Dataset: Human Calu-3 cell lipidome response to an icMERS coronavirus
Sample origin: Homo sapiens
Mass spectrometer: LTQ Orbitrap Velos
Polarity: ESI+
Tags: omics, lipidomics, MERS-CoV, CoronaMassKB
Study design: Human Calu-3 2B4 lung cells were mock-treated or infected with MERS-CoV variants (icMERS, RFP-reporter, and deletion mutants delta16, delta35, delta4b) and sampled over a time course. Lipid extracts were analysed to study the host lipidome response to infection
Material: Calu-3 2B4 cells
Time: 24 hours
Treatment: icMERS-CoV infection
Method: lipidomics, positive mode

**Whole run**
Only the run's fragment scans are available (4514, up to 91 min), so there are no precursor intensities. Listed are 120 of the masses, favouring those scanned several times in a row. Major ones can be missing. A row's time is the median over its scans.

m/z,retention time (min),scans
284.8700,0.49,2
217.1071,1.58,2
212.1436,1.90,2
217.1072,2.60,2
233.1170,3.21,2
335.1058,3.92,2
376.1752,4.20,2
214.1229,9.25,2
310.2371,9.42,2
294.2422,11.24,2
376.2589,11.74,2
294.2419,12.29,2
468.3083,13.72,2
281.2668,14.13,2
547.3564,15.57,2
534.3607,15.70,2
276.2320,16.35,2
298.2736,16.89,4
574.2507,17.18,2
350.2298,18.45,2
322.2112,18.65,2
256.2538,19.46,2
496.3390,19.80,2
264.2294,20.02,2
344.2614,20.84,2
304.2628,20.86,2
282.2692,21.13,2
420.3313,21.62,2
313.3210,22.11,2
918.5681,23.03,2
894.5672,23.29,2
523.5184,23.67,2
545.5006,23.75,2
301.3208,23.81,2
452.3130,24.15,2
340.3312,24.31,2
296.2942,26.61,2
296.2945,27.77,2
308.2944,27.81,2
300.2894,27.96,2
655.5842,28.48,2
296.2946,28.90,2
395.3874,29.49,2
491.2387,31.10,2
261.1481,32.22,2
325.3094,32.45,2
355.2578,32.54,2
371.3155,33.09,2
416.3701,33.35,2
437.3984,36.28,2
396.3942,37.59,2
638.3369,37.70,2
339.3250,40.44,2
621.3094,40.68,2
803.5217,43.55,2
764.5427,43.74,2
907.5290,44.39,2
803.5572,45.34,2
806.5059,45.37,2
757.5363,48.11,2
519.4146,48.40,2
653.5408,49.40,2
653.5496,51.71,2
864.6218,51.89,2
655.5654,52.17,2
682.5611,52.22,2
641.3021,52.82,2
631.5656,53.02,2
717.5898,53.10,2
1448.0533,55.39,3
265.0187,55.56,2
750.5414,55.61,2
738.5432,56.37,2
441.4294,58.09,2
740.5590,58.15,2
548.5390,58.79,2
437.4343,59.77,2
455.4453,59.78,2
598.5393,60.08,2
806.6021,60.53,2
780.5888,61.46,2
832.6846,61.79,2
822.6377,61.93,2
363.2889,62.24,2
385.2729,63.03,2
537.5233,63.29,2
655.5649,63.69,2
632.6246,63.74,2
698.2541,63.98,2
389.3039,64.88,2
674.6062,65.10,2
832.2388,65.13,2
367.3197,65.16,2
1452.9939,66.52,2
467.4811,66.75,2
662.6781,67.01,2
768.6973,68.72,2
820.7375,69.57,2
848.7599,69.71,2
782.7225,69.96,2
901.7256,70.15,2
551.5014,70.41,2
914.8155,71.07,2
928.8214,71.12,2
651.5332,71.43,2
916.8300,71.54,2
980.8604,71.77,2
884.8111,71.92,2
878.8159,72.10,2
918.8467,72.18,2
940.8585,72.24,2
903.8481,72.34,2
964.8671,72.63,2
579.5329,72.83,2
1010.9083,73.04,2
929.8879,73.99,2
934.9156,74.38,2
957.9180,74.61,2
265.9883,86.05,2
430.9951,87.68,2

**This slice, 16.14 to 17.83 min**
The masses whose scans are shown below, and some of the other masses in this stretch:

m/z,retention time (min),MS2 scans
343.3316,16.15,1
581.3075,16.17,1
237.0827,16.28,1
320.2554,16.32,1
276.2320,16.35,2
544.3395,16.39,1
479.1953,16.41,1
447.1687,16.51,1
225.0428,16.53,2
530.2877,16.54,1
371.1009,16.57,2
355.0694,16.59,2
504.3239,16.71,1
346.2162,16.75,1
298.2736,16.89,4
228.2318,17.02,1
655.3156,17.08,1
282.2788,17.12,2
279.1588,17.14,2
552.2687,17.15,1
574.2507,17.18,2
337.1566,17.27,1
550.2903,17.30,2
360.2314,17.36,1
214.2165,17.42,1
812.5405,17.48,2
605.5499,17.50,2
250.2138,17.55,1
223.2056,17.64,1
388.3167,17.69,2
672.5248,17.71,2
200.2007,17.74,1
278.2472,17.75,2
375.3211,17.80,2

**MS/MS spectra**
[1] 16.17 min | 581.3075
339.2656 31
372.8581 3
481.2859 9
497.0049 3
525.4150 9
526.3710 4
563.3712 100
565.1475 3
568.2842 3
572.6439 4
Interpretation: Best ion formula, uncertain: C32H46NaO8+. Some main peaks are unassigned, so the spectrum may be mixed.

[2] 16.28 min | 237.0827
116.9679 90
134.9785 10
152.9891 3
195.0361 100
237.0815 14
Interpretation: Reads as inorganic or metal-containing ion. (p = 0.93)

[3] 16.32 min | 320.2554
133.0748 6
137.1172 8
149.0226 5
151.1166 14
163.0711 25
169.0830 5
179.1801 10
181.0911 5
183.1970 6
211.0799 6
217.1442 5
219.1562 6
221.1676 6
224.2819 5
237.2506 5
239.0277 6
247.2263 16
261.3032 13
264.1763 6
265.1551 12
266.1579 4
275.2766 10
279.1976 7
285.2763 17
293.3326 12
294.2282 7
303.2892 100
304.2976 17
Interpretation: Best ion formula, uncertain: C18H35NNaO2+. This ion alone may not settle the call.

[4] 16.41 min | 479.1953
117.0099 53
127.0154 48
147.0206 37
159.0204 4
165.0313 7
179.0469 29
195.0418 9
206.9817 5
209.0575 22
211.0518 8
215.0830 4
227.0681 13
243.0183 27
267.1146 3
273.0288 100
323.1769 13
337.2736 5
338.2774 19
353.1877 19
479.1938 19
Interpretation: Likely formula C21H36O8P2 ([M+H]+, ion C21H37O8P2+). (p = 0.81).
Peak formulas, by exact mass: 127.0154: C2H8O4P+; 147.0206: C5H8O3P+; 165.0313: C5H10O4P+; 179.0469: C6H12O4P+; 195.0418: C6H12O5P+; 206.9817: C2H9O7P2+; 209.0575: C7H14O5P+; 211.0518: C10H12O3P+; 243.0183: C6H13O6P2+; 273.0288: C7H15O7P2+; 323.1769: C18H28O3P+; 353.1877: C19H30O4P+; 479.1938: precursor
Chance of each structure for C21H36O8P2 [M+H]+: COP(=O)(OC)OCC1(CO)COP(Oc2ccc(C(C)(C)C)cc2C(C)(C)C)OC1 (in silico), p=0.13; none of these, p=0.87

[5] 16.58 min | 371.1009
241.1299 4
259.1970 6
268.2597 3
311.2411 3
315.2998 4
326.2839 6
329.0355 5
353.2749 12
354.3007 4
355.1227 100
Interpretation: Reads as siloxane background ion. This scan alone may not settle the call. (p = 0.93)

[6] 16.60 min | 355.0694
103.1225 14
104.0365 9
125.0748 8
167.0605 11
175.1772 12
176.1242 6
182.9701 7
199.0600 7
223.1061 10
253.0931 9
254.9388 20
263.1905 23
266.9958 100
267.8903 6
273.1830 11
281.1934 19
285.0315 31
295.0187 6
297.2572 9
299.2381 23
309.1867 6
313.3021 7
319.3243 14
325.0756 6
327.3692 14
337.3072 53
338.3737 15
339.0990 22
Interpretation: Reads as siloxane background ion. This scan alone may not settle the call. (p = 0.93)

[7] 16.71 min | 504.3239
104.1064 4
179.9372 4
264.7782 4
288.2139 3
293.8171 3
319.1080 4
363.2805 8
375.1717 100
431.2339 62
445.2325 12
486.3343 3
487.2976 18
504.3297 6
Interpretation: Best ion formula, uncertain: C29H47NO4P+. (p = 0.59).
Peak formulas, by exact mass: 319.1080: C17H20O4P+; 375.1717: C21H28O4P+; 431.2339: C25H36O4P+ (loss of C4H11N); 487.2976: C29H44O4P+ (loss of NH3)
Chance of each structure for C29H43O4P [M+NH4]+: CC(C)(C)c1cc2c(c(C(C)(C)C)c1)OP(=O)(O)Oc1c(cc(C(C)(C)C)cc1C(C)(C)C)C2, p=0.47; none of these, p=0.53

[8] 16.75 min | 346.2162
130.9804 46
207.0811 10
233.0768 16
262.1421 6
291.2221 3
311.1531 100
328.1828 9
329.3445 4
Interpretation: Best ion formula, uncertain: C24H28NO+. This scan alone may not settle the call. Some main peaks are unassigned, so the spectrum may be mixed.

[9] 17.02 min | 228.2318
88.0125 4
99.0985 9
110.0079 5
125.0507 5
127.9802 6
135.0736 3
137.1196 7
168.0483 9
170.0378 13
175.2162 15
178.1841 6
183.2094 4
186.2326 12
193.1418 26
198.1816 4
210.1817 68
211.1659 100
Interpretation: Best ion formula, uncertain: C14H30NO+.

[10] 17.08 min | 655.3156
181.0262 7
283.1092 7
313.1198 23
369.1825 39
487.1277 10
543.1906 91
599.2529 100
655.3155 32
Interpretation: Candidate ion formulas, none certain: C40H44N2NaO5+, score 0.18. Losses from the precursor: C4H8 to 599.2529.

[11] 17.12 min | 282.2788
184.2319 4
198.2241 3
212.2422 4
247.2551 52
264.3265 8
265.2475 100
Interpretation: Best ion formula, uncertain: C18H36NO+. Some main peaks are unassigned, so the spectrum may be mixed.

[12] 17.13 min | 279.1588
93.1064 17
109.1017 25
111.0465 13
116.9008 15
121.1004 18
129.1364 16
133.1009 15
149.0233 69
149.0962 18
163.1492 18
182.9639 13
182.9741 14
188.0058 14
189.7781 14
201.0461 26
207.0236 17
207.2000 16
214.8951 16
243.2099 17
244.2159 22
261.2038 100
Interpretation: Likely formula C16H22O4 ([M+H]+, ion C16H23O4+).

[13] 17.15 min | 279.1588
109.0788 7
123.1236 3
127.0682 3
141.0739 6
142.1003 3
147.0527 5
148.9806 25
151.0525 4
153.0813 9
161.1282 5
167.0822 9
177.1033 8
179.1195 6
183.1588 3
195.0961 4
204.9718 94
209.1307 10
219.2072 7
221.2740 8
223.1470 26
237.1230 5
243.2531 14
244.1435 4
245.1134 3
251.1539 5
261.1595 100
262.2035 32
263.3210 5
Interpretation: Best ion formula, uncertain: C16H23O4+. This scan alone may not settle the call. Some main peaks are unassigned, so the spectrum may be mixed.

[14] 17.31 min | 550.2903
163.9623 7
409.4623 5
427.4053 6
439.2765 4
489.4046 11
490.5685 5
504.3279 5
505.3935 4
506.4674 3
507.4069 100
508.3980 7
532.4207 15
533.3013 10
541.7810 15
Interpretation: The ion is C27H46NNaO7P+. This scan alone may not settle the call. Some main peaks are unassigned, so the spectrum may be mixed.

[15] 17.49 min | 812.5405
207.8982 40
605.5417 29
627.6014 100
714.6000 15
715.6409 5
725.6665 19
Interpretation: Best ion formula, uncertain: C44H79NO10P+. This scan alone may not settle the call.

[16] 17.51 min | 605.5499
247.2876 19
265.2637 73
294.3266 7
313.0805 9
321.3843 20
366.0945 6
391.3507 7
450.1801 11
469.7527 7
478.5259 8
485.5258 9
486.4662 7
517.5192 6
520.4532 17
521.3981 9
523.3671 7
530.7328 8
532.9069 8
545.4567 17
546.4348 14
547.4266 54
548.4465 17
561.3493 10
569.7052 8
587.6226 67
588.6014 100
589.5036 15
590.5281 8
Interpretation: The ion is C39H73O4+. This scan alone may not settle the call.

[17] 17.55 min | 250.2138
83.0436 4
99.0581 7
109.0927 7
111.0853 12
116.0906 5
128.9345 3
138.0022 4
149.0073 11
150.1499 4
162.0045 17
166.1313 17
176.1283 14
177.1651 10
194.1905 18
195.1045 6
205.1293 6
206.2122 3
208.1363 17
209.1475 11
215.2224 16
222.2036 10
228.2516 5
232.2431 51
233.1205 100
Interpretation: Best ion formula, uncertain: C14H29NNaO+. This ion alone may not settle the call.

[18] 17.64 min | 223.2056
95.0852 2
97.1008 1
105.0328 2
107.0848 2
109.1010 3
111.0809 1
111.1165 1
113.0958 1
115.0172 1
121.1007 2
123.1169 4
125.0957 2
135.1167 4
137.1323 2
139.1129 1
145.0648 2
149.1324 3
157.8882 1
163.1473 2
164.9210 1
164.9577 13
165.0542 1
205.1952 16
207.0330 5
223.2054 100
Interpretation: Likely formula C15H26O ([M+H]+, ion C15H27O+). (p = 0.79).
Peak formulas, by exact mass: 95.0852: C7H11+; 97.1008: C7H13+; 107.0848: C8H11+; 109.1010: C8H13+; 111.0809: C7H11O+; 111.1165: C8H15+; 113.0958: C7H13O+; 121.1007: C9H13+; 123.1169: C9H15+; 125.0957: C8H13O+ (loss of C7H14); 135.1167: C10H15+ (loss of C5H12O); 137.1323: C10H17+ (loss of C5H10O); 149.1324: C11H17+ (loss of C4H10O); 163.1473: C12H19+ (loss of C3H8O); 205.1952: C15H25+ (loss of H2O); 223.2054: precursor

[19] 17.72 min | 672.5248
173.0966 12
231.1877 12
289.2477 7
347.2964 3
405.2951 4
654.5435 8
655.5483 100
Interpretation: The ion is C34H74NO11+. This scan alone may not settle the call. Some main peaks are unassigned, so the spectrum may be mixed.

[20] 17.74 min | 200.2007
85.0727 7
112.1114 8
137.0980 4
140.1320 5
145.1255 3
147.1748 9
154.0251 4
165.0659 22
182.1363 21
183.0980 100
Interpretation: Best ion formula, uncertain: C12H26NO+. This scan alone may not settle the call. Some main peaks are unassigned, so the spectrum may be mixed.

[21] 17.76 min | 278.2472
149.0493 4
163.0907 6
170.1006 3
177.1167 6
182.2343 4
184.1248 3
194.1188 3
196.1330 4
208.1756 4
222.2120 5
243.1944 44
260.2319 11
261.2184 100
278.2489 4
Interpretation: Best ion formula, uncertain: C18H32NO+.

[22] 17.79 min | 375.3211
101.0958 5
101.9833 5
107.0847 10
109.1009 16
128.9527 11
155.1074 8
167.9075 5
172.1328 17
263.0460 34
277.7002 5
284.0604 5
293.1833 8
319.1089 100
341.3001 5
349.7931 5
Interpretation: Low-mass fragments fit 155.1074 C9H15O2+, 109.1009 C8H13+, 107.0847 C8H11+.

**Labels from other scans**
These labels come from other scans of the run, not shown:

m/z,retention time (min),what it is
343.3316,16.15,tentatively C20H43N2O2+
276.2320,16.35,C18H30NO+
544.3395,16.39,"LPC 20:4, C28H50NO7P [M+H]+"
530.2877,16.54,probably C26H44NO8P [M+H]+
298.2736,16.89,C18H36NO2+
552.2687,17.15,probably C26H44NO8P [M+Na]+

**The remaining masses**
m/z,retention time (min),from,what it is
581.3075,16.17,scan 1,tentatively C32H46NaO8+ (the spectrum may be mixed)
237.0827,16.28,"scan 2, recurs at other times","probably an inorganic or metal-containing ion (perhaps background, or a peak's tail)"
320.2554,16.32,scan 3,tentatively C18H35NNaO2+
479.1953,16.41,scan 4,probably C21H36O8P2 [M+H]+
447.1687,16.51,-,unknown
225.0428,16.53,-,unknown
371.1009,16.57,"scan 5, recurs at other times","probably a siloxane background ion (perhaps background, or a peak's tail)"
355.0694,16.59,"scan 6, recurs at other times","probably a siloxane background ion (perhaps background, or a peak's tail)"
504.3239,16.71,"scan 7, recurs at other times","tentatively C29H47NO4P+ (perhaps background, or a peak's tail)"
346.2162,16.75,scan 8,tentatively C24H28NO+ (the spectrum may be mixed)
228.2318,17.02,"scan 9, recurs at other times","tentatively C14H30NO+ (perhaps background, or a peak's tail)"
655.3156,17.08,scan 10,unknown
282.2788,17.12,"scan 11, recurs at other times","tentatively C18H36NO+ (the spectrum may be mixed) (perhaps background, or a peak's tail)"
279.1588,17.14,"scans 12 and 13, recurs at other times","probably C16H22O4 [M+H]+ (perhaps background, or a peak's tail)"
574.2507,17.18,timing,probably [M+2Na-H]+ of the molecule that gives 552.2687 (C26H44NO8P)
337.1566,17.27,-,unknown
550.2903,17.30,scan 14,probably C27H46NNaO7P+ (the spectrum may be mixed)
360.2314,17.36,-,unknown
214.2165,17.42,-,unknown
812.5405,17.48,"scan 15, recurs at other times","tentatively C44H79NO10P+ (perhaps background, or a peak's tail)"
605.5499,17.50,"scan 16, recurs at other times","probably C39H73O4+ (perhaps background, or a peak's tail)"
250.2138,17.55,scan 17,tentatively C14H29NNaO+
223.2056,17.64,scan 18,probably C15H26O [M+H]+
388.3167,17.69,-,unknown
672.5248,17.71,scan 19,probably C34H74NO11+ (the spectrum may be mixed)
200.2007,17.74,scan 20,tentatively C12H26NO+ (the spectrum may be mixed)
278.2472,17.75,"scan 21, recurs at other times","tentatively C18H32NO+ (perhaps background, or a peak's tail)"
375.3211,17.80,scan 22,unknown

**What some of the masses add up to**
- At 17.15 min, 2 masses probably come from one molecule, C26H44NO8P: 552.2687 [M+Na]+ and 574.2507 [M+2Na-H]+.